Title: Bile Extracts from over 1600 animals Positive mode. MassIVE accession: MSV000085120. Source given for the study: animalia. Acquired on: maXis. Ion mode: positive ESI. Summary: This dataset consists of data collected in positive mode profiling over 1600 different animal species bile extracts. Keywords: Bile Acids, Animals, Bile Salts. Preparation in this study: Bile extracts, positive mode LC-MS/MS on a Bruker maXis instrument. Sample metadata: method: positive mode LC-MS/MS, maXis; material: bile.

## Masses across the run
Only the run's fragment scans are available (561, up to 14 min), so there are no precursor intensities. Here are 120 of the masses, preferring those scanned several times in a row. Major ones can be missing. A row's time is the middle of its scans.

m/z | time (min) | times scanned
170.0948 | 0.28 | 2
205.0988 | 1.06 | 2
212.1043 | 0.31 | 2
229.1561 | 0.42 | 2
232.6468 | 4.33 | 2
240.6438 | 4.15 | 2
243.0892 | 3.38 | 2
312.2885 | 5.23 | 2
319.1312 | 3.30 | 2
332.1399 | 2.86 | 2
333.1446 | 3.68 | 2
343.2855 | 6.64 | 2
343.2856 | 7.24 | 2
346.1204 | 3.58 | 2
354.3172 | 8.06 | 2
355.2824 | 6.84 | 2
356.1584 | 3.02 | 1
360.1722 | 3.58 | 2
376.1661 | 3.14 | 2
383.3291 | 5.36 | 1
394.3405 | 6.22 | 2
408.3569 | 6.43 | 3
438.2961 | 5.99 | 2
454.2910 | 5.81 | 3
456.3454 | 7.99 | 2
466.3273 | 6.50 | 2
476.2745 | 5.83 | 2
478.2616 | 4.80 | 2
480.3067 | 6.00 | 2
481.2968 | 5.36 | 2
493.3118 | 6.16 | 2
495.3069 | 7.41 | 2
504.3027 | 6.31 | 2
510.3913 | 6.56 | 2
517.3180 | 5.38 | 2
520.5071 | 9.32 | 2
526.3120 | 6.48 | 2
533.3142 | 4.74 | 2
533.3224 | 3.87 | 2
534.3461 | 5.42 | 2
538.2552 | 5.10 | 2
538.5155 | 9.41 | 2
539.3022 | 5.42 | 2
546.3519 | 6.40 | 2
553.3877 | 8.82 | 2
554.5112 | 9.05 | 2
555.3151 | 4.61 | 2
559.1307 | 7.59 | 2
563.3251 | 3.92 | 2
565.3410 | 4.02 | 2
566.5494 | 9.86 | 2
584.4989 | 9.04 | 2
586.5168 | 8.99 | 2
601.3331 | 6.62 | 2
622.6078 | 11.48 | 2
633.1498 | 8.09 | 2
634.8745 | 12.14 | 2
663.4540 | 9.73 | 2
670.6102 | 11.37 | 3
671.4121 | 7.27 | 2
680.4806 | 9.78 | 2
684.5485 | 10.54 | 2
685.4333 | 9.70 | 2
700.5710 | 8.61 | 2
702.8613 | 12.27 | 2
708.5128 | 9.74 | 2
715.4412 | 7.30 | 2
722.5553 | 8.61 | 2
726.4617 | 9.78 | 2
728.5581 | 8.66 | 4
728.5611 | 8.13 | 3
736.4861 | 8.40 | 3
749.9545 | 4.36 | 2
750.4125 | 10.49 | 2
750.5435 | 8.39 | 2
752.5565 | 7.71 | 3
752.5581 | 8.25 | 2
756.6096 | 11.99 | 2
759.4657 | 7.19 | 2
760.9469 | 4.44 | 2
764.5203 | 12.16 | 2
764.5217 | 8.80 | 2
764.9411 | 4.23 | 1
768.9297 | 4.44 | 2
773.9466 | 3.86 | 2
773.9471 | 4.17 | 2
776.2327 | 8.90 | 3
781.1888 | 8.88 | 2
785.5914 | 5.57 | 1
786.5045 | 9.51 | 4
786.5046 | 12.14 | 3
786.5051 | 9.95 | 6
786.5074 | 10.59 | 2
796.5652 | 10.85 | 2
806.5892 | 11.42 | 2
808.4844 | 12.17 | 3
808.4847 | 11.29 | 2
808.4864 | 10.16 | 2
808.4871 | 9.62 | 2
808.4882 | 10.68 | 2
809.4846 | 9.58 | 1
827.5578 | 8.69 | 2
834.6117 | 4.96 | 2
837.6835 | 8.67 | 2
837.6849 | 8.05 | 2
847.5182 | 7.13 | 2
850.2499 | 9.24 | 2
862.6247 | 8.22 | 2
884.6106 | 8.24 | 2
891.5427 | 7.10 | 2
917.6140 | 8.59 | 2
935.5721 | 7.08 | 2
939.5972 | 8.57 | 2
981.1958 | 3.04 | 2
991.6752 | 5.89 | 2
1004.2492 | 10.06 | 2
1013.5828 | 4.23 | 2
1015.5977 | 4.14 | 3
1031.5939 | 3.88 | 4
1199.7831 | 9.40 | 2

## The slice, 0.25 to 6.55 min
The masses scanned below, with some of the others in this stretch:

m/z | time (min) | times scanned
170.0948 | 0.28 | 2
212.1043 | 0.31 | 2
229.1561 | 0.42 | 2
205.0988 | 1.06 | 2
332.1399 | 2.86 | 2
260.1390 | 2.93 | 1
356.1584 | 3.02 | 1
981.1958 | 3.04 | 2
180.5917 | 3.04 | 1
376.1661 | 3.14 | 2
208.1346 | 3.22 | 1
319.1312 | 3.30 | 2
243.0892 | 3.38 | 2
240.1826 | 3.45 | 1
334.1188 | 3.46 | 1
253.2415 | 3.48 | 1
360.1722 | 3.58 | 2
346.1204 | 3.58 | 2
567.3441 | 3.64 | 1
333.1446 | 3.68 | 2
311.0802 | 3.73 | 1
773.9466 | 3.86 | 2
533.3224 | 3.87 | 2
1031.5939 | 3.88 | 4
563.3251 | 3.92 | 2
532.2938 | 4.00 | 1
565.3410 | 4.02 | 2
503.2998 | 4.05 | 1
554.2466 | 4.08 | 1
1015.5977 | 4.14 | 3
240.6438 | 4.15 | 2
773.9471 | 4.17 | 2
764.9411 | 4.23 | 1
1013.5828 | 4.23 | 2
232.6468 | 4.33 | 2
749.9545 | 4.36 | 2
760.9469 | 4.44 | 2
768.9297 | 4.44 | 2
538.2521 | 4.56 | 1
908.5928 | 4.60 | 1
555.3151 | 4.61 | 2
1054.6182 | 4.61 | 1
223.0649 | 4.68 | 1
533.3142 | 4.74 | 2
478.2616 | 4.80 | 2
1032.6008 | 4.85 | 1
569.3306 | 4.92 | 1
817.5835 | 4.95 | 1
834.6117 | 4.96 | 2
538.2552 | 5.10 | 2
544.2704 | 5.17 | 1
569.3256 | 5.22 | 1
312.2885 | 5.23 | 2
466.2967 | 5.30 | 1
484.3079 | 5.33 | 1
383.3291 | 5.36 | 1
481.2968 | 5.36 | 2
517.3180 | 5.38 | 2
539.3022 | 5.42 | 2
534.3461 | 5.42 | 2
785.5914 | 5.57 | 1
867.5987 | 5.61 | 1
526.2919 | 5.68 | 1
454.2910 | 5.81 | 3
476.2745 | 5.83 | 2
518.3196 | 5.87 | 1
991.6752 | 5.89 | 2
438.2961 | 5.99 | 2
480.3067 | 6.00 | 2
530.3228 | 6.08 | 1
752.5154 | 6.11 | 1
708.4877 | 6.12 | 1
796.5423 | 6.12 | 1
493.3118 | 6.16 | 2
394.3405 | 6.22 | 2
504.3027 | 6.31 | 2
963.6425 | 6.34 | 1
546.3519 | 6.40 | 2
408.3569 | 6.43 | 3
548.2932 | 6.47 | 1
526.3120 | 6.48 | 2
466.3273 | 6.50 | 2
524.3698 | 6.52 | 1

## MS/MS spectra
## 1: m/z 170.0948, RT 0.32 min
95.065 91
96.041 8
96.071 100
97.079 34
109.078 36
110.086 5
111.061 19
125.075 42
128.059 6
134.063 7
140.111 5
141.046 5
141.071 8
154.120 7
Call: Mass differences fit CH3NO to 125.075. Formula: undetermined. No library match.

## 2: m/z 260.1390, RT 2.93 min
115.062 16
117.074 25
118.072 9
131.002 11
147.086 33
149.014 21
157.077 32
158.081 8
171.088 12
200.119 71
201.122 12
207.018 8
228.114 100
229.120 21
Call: Ion formula probably C14H18N3O2+.
Peaks:
- 228.114 C13H14N3O+ (loss of CH4O)
- 200.119 C12H14N3+ (loss of C2H4O2)
- 157.077 C10H9N2+

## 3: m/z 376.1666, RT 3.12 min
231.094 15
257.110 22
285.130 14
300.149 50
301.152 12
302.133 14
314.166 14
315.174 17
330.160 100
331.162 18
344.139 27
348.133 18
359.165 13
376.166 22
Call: C19H23FN3O4+; most likely C19H22FN3O4 as [M+H]+. No structure assigned. Likely class: Quinolines and derivatives.
Chance of each structure for C19H22FN3O4 [M+H]+:
- CC[N+]1([O-])CCN(c2cc3c(cc2F)c(=O)c(C(=O)O)cn3C2CC2)CC1: 38%
- CC1CCc2c(N3CC[N+](C)([O-])CC3)c(F)cc3c(=O)c(C(=O)O)cn1c23 (in silico): 4%
- not listed: 58%
Peaks:
- 376.166 C19H23FN3O4+ (precursor)
- 348.133 C17H19FN3O4+ (loss of C2H4)
- 344.139 C18H19FN3O3+ (loss of CH4O)
- 330.160 C18H21FN3O2+ (loss of CH2O2)
- 314.166 C18H21FN3O+ (loss of CH2O3)
- 302.133 C16H17FN3O2+ (loss of C3H6O2)
- 285.130 C18H18FO2+ (loss of CH5N3O2)

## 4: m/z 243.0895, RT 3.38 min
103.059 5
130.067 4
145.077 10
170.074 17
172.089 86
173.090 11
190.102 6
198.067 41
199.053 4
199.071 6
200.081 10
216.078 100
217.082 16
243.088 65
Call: C12H10N4O2, seen as [M+H]+. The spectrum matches lumichrome, Cc1cc2nc3[nH]c(=O)[nH]c(=O)c3nc2cc1C (MSI level 2). Class: Pteridines and derivatives.
Peaks:
- 243.088 C12H11N4O2+ (precursor)
- 216.078 C11H10N3O2+ (loss of HCN)
- 200.081 C11H10N3O+ (loss of HNCO)
- 198.067 C11H8N3O+ (loss of CH3NO)
- 172.089 C10H10N3+ (loss of C2HNO2)
- 145.077 C9H9N2+ (loss of C3H2N2O2)
- 130.067 C9H8N+

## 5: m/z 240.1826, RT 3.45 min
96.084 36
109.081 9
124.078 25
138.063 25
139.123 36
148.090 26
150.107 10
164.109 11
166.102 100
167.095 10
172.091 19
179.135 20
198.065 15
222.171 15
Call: Small ions: 139.123 C8H15N2+. Formula: undetermined. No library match.

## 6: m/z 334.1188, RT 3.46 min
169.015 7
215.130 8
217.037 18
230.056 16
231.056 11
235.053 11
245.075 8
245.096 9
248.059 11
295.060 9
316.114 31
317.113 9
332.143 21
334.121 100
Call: C16H17FN3O4+; most likely C16H16FN3O4 as [M+H]+. No structure assigned. Likely class: Quinolines and derivatives. This scan alone may not settle the call.
Chance of each structure for C16H16FN3O4 [M+H]+:
- O=CNCCNc1cc2c(cc1F)c(=O)c(C(=O)O)cn2C1CC1 (in silico): 15%
- CC1COc2c(N3CC(N)C3)c(F)cc3c(=O)c(C(=O)O)cn1c23: 7%
- not listed: 78%
Peaks:
- 334.121 C16H17FN3O4+ (precursor)
- 230.056 C11H8N3O3+

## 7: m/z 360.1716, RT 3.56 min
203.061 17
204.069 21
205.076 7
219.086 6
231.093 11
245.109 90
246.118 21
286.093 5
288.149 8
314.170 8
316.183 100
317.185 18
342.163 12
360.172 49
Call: [M+H]+ of C19H22FN3O3; best candidate, uncertain: Enrofloxacin, CCN1CCN(c2cc3c(cc2F)c(=O)c(C(=O)O)cn3C2CC2)CC1. Likely class: Quinolines and derivatives.
Chance of each structure for C19H22FN3O3 [M+H]+:
- Enrofloxacin, CCN1CCN(c2cc3c(cc2F)c(=O)c(C(=O)O)cn3C2CC2)CC1: 58%
- Grepafloxacin, Cc1c(F)c(N2CCNC(C)C2)cc2c1c(=O)c(C(=O)O)cn2C1CC1: 22%
- CCN1CCN(c2cc3c(c(C(=O)O)c2F)c(=O)ccn3C2CC2)CC1: 4%
- not listed: 16%
Peaks:
- 360.172 C19H23FN3O3+ (precursor)
- 342.163 C19H21FN3O2+ (loss of H2O)
- 316.183 C18H23FN3O+ (loss of CO2)
- 314.170 C18H21FN3O+ (loss of CH2O2)
- 205.076 C11H10FN2O+
- 203.061 C11H8FN2O+

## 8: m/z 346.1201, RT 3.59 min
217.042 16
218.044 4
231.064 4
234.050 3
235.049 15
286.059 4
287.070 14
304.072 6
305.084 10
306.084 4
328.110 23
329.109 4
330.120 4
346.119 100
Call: [M+H]+ of C17H16FN3O4; best candidate, uncertain: 3-oxociprofloxacin, O=C1CN(c2cc3c(cc2F)c(=O)c(C(=O)O)cn3C2CC2)CCN1. Likely class: Quinolines and derivatives. This scan alone may not settle the call.
Chance of each structure for C17H16FN3O4 [M+H]+:
- 3-oxociprofloxacin, O=C1CN(c2cc3c(cc2F)c(=O)c(C(=O)O)cn3C2CC2)CCN1: 64%
- not listed: 36%
Peaks:
- 346.119 C17H17FN3O4+ (precursor)
- 328.110 C17H15FN3O3+ (loss of H2O)
- 304.072 C14H11FN3O4+ (loss of C3H6)
- 234.050 C10H8N3O4+

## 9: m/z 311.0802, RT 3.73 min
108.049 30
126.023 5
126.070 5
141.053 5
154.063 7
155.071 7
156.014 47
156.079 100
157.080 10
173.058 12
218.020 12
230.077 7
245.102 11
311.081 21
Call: [M+H]+ of C12H14N4O4S, probably Sulfadimethoxine, COc1cc(NS(=O)(=O)c2ccc(N)cc2)nc(OC)n1. Likely class: Benzene and substituted derivatives.
Chance of each structure for C12H14N4O4S [M+H]+:
- Sulfadimethoxine, COc1cc(NS(=O)(=O)c2ccc(N)cc2)nc(OC)n1: 76%
- sulphamoprine, COc1cc(OC)nc(NS(=O)(=O)c2ccc(N)cc2)n1: 9%
- Sulfadoxine, COc1ncnc(NS(=O)(=O)c2ccc(N)cc2)c1OC: 5%
- not listed: 10%
Peaks:
- 311.081 C12H15N4O4S+ (precursor)
- 155.071 C8H11O3+
- 126.023 C2H8NO3S+
- 108.049 C3H10NOS+

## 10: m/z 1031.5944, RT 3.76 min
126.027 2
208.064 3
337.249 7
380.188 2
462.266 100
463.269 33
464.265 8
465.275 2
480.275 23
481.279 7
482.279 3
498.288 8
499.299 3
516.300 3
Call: Ion formula C52H91N2O14S2+; adduct and structure open. Likely class: Steroids and steroid derivatives.
Peaks:
- 337.249 C19H33N2O3+

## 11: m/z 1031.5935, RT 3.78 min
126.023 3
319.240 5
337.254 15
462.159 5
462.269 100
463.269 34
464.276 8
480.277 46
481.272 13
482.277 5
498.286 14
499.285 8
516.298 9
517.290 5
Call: Ion formula C52H91N2O14S2+; adduct and structure open.

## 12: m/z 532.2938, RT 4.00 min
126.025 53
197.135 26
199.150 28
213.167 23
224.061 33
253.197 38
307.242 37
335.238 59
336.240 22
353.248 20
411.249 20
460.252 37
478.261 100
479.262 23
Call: C26H46NO8S+; most likely C26H45NO8S as [M+H]+. No structure assigned. Likely class: Steroids and steroid derivatives.
Chance of each structure for C26H45NO8S [M+H]+:
- CC(CC(O)C(=O)NCCS(=O)(=O)O)C1CCC2C3C(O)CC4CC(O)CCC4(C)C3CC(O)C12C: 45%
- CC(CC(O)C(=O)NCCS(=O)(=O)O)C1CC(O)C2C3C(O)CC4CC(O)CCC4(C)C3CCC12C: 7%
- not listed: 48%
Peaks:
- 460.252 C26H38NO4S+
- 353.248 C24H33O2+
- 335.238 C24H31O+
- 307.242 C23H31+
- 224.061 C7H14NO5S+
- 213.167 C13H25S+
- 199.150 C15H19+
- 197.135 C15H17+

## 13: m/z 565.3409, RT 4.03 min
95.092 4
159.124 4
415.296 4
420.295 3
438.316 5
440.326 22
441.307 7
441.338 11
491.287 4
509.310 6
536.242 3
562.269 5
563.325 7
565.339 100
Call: Formula: undetermined. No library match.

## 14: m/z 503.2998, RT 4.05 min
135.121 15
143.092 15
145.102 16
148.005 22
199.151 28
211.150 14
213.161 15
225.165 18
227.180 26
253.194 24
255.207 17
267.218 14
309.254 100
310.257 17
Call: Small ions: 145.102 C11H13+. Formula: undetermined. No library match.

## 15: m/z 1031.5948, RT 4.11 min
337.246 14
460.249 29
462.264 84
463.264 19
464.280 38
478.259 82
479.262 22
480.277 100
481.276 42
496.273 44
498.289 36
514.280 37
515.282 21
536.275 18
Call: Ion formula C52H91N2O14S2+; adduct and structure open. Likely class: Steroids and steroid derivatives.
Peaks:
- 462.264 C29H36NO4+

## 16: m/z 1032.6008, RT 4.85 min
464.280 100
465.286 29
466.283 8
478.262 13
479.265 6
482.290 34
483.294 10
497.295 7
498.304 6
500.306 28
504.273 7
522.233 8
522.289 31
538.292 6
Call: Ion formula probably C52H91N2O14S2+. The selected precursor is its M+1 isotope peak.

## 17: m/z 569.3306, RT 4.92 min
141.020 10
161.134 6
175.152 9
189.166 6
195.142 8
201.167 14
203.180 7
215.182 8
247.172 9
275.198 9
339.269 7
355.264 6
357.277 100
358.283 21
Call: 23-carboxy-7-hydroxy-24-norcholan-3-yl b-D-glucopyranosiduronic acid, C30H48O10, [M+H]+, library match (level 2). SMILES CC(CCC(=O)O)C1CCC2C3C(O)CC4CC(OC5OC(C(=O)O)C(O)C(O)C5O)CCC4(C)C3CCC12C Could also be CC(CCC(=O)O)C1CCC2C3CCC4CC(OC5OC(C(=O)O)C(O)C(O)C5O)CCC4(C)C3CC(O)C12C.
Peaks:
- 357.277 C24H37O2+
- 355.264 C24H35O2+
- 339.269 C24H35O+
- 247.172 C16H23O2+
- 215.182 C16H23+
- 203.180 C15H23+
- 161.134 C12H17+
- 141.020 C6H5O4+

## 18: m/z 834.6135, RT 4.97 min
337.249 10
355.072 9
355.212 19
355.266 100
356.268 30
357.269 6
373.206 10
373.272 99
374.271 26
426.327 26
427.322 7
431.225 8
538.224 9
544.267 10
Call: Ion formula C48H84NO10+; adduct and structure open.
Peaks:
- 427.322 C28H43O3+
- 374.271 C23H36NO3+
- 373.272 C24H37O3+
- 373.206 C15H33O10+
- 355.266 C24H35O2+
- 355.212 C19H31O6+

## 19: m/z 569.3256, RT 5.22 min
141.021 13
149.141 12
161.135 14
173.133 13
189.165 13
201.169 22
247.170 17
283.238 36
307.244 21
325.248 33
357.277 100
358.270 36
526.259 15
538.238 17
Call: Small ions: 149.141 C5H17N4O+. Formula: undetermined. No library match.

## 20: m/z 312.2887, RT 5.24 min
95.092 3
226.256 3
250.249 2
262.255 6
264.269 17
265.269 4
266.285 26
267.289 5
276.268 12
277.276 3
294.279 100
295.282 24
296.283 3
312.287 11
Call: C19H38NO2+; most likely C19H37NO2 as [M+H]+. No structure assigned.
Peaks:
- 312.287 C19H38NO2+ (precursor)
- 294.279 C19H36NO+ (loss of H2O)
- 276.268 C19H34N+ (loss of 2 H2O)
- 266.285 C18H36N+ (loss of CH2O2)
- 264.269 C18H34N+ (loss of CH4O2)
- 262.255 C18H32N+

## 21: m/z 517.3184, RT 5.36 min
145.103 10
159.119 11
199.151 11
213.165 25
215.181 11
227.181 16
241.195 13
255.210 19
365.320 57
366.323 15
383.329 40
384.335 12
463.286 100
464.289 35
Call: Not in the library, but it fragments like 5beta-Cholestane-3alpha,7alpha,12alpha,26-tetrol (CC(CO)CCCC(C)C1CCC2C3C(O)CC4CC(O)CCC4(C)C3CC(O)C12C) offset by +79.9568 = +O3S. Ion C27H49O7S+, neutral C27H48O7S. Treat the relationship as a lead only.
Peaks:
- 463.286 C27H43O4S+ (loss of 3 H2O)
- 255.210 C19H27+
- 241.195 C18H25+
- 227.181 C17H23+
- 215.181 C16H23+
- 213.165 C16H21+
- 145.103 C11H13+

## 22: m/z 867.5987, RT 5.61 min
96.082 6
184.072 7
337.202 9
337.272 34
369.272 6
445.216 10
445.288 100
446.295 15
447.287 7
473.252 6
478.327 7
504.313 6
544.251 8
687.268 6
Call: Ion formula probably C50H84NaO10+.

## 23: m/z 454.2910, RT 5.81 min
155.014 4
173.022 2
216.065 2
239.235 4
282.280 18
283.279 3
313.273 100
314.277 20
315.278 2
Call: Level 3: LPE 16:0 | C21H44NO7P | [M+H]+. Branching and the place of the chain on the backbone are not determined.
Peaks:
- 313.273 C19H37O3+
- 282.280 C18H36NO+

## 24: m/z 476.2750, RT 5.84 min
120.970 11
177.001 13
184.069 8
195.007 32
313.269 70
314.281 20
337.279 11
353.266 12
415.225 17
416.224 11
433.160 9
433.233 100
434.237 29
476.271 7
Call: Comes out with scan 23, and together they fit one molecule, C21H44NO7P, as [M+H]+ there and [M+Na]+ here. [M+Na]+ of C21H44NO7P. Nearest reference: LPE 16:0; the fit is partial. Branching and the place of the chain on the backbone are not determined.
Peaks:
- 476.271 C21H44NNaO7P+ (precursor)
- 433.233 C19H39NaO7P+ (loss of C2H5N)
- 415.225 C19H37NaO6P+ (loss of C2H7NO)
- 353.266 C19H38NaO4+
- 120.970 C2H2O4P+

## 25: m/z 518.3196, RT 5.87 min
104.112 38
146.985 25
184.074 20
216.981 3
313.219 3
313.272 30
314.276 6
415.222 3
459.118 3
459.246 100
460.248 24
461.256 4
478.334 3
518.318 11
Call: Lipid LPC 16:0 (C24H50NO7P, [M+Na]+); chains and positions are not fixed.
Peaks:
- 518.318 C24H50NNaO7P+ (precursor)
- 459.246 C21H41NaO7P+ (loss of C3H9N)
- 313.272 C19H37O3+
- 146.985 C4H4O4P+

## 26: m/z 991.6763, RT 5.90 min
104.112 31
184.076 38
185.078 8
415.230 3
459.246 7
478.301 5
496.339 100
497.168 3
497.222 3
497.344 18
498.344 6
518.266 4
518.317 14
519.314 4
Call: Elutes with scan 25, and the two masses fit one molecule, C24H50NO7P, as [M+Na]+ there and [2M+H]+ here. So this ion is probably C48H101N2O14P2+.
Peaks:
- 184.076 C12H10NO+

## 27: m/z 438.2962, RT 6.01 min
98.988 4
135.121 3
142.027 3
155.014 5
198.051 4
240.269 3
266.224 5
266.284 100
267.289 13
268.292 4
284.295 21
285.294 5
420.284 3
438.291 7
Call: C21H45NO6P+; most likely C21H44NO6P as [M+H]+. No structure assigned. Likely class: Glycerophospholipids.
Peaks:
- 284.295 C18H38NO+
- 266.284 C18H36N+

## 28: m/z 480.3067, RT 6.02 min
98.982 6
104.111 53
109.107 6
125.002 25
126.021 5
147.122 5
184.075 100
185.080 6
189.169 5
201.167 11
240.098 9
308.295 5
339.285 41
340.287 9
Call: Ion formula C23H47NO7P+; adduct and structure open.
Peaks:
- 308.295 C20H38NO+
- 240.098 C8H19NO5P+

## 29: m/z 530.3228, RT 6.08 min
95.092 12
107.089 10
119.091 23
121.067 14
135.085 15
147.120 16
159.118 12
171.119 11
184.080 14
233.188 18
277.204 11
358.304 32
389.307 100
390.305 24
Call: [M+H]+ of LPE 22:4, C27H48NO7P (rule-based lipid annotation).
Peaks:
- 389.307 C25H41O3+
- 171.119 C13H15+
- 159.118 C12H15+

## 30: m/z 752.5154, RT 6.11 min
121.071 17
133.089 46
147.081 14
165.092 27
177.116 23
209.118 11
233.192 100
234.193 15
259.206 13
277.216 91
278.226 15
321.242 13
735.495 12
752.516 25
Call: Ion formula C38H74NO13+; adduct and structure open.
Peaks:
- 752.516 C38H74NO13+ (precursor)
- 735.495 C38H71O13+ (loss of NH3)
- 321.242 C20H33O3+
- 277.216 C18H29O2+
- 259.206 C18H27O+
- 233.192 C16H25O+
- 209.118 C12H17O3+
- 165.092 C10H13O2+
- 147.081 C10H11O+

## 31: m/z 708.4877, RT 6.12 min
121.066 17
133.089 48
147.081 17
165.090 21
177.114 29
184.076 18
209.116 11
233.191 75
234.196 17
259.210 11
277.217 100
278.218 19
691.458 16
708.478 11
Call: Ion formula C36H70NO12+; adduct and structure open.
Peaks:
- 277.217 C18H29O2+
- 233.191 C16H25O+
- 184.076 C12H10NO+
- 177.114 C8H17O4+
- 147.081 C10H11O+
- 121.066 C8H9O+

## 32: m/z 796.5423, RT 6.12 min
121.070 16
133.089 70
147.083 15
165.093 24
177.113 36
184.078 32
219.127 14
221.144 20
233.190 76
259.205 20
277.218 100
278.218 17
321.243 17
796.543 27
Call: Ion formula C40H78NO14+; adduct and structure open.
Peaks:
- 796.543 C40H78NO14+ (precursor)
- 321.243 C20H33O3+
- 277.218 C18H29O2+
- 259.205 C18H27O+
- 233.190 C16H25O+
- 177.113 C8H17O4+
- 165.093 C10H13O2+

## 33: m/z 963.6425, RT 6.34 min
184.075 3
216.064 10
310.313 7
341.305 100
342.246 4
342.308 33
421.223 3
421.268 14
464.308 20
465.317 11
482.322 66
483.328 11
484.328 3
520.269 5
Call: Ion formula C46H97N2O14P2+; adduct and structure open. Likely class: Glycerophospholipids.
Peaks:
- 341.305 C21H41O3+
- 310.313 C20H40NO+
- 216.064 C5H15NO6P+

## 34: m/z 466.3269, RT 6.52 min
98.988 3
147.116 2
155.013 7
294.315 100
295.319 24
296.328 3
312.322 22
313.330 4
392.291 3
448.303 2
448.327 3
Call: C23H49NO6P+; most likely C23H48NO6P as [M+H]+. No structure assigned. Likely class: Glycerophospholipids.
Chance of each structure for C23H48NO6P [M+H]+:
- CCCCCCCCC=CCCCCCCCCNCCOP(=O)(O)OCC(O)CO (in silico): 9%
- not listed: 91%
Peaks:
- 294.315 C20H40N+

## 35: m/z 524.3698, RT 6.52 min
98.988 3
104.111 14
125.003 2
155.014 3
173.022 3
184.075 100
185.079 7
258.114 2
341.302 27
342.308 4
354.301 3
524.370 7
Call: Ion formula C26H55NO7P+; adduct and structure open. Likely class: Glycerophospholipids.

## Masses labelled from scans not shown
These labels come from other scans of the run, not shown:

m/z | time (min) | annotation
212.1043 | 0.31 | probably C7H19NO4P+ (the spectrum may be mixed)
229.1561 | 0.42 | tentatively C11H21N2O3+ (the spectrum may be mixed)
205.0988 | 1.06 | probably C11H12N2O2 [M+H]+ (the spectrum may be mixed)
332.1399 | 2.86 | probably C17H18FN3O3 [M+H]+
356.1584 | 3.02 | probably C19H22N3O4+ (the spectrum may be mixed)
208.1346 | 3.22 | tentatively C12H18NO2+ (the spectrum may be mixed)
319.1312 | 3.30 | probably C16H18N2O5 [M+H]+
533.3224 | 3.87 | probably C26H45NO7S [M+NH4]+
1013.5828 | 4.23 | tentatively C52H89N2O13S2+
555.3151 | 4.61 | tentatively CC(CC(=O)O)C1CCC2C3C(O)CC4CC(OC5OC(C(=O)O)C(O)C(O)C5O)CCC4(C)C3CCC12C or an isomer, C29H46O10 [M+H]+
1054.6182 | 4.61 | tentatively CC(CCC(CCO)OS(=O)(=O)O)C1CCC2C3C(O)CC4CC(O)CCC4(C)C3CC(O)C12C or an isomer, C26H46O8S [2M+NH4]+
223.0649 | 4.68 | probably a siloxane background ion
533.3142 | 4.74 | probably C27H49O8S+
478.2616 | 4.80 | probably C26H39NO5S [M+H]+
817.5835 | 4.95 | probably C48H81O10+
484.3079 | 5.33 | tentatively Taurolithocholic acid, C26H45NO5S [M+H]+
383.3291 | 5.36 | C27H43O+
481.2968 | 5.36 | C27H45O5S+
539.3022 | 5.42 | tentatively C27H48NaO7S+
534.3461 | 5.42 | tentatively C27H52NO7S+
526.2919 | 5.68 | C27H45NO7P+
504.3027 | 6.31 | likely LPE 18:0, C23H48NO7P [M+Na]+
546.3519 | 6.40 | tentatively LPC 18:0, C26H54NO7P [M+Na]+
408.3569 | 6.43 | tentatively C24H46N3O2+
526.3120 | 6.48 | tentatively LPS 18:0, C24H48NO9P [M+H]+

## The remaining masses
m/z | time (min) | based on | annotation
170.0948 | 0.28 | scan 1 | no label
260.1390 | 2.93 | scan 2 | tentatively C14H18N3O2+
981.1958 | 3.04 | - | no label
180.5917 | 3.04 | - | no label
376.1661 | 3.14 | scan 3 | probably C19H22FN3O4 [M+H]+
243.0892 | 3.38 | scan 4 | putatively lumichrome, C12H10N4O2 [M+H]+
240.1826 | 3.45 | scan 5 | no label
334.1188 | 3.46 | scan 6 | probably C16H16FN3O4 [M+H]+
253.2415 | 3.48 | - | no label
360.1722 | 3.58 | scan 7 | tentatively Enrofloxacin, C19H22FN3O3 [M+H]+
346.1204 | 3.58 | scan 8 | tentatively 3-oxociprofloxacin, C17H16FN3O4 [M+H]+
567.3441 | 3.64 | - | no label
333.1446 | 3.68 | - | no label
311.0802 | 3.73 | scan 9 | likely Sulfadimethoxine, C12H14N4O4S [M+H]+, often an added standard
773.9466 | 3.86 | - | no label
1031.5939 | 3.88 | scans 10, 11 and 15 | C52H91N2O14S2+
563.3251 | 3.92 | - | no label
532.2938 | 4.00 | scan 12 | probably C26H45NO8S [M+H]+
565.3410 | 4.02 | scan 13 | no label
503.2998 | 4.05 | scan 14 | no label
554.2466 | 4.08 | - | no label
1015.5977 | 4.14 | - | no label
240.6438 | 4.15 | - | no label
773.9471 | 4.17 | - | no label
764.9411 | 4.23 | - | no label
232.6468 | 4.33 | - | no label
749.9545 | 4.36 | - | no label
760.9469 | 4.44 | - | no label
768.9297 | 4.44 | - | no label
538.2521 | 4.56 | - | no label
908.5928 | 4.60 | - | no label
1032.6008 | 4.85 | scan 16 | perhaps an isotope peak of C52H91N2O14S2+
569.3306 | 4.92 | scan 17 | putatively 23-carboxy-7-hydroxy-24-norcholan-3-yl b-D-glucopyranosiduronic acid or an isomer, C30H48O10 [M+H]+
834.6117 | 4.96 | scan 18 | C48H84NO10+
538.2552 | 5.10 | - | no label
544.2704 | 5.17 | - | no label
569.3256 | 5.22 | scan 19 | no label
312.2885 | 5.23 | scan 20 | probably C19H37NO2 [M+H]+
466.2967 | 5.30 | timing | probably [M+H-H2O]+ of the molecule that gives 484.3079 (tentatively Taurolithocholic acid)
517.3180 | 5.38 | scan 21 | C27H49O7S+
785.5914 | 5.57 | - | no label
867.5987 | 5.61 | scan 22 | tentatively C50H84NaO10+
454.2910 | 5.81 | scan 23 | LPE 16:0, C21H44NO7P [M+H]+
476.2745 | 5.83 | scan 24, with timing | probably [M+Na]+ of the molecule that gives 454.2910 (LPE 16:0)
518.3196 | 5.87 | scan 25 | LPC 16:0, C24H50NO7P [M+Na]+
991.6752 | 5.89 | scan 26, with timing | probably [2M+H]+ of the molecule that gives 518.3196 (LPC 16:0)
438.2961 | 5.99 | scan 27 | probably C21H44NO6P [M+H]+
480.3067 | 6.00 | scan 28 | C23H47NO7P+
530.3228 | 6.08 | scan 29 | LPE 22:4, C27H48NO7P [M+H]+
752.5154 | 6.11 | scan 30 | C38H74NO13+
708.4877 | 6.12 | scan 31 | C36H70NO12+
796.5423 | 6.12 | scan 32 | C40H78NO14+
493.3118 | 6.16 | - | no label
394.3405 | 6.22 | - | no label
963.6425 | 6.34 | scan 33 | C46H97N2O14P2+
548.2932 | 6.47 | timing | probably [M+Na]+ of the molecule that gives 526.3120 (tentatively LPS 18:0)
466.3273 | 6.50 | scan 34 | probably C23H48NO6P [M+H]+
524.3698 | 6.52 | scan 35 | C26H55NO7P+

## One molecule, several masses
- At 5.33 min, 2 masses probably come from one molecule, tentatively Taurolithocholic acid (C26H45NO5S): 484.3079 [M+H]+ and 466.2967 [M+H-H2O]+.
- At 5.81 min, 2 masses probably come from one molecule, LPE 16:0 (C21H44NO7P): 454.2910 [M+H]+ and 476.2745 [M+Na]+.
- At 5.87 min, 2 masses probably come from one molecule, LPC 16:0 (C24H50NO7P): 518.3196 [M+Na]+ and 991.6752 [2M+H]+.
- At 6.48 min, 2 masses probably come from one molecule, tentatively LPS 18:0 (C24H48NO9P): 526.3120 [M+H]+ and 548.2932 [M+Na]+.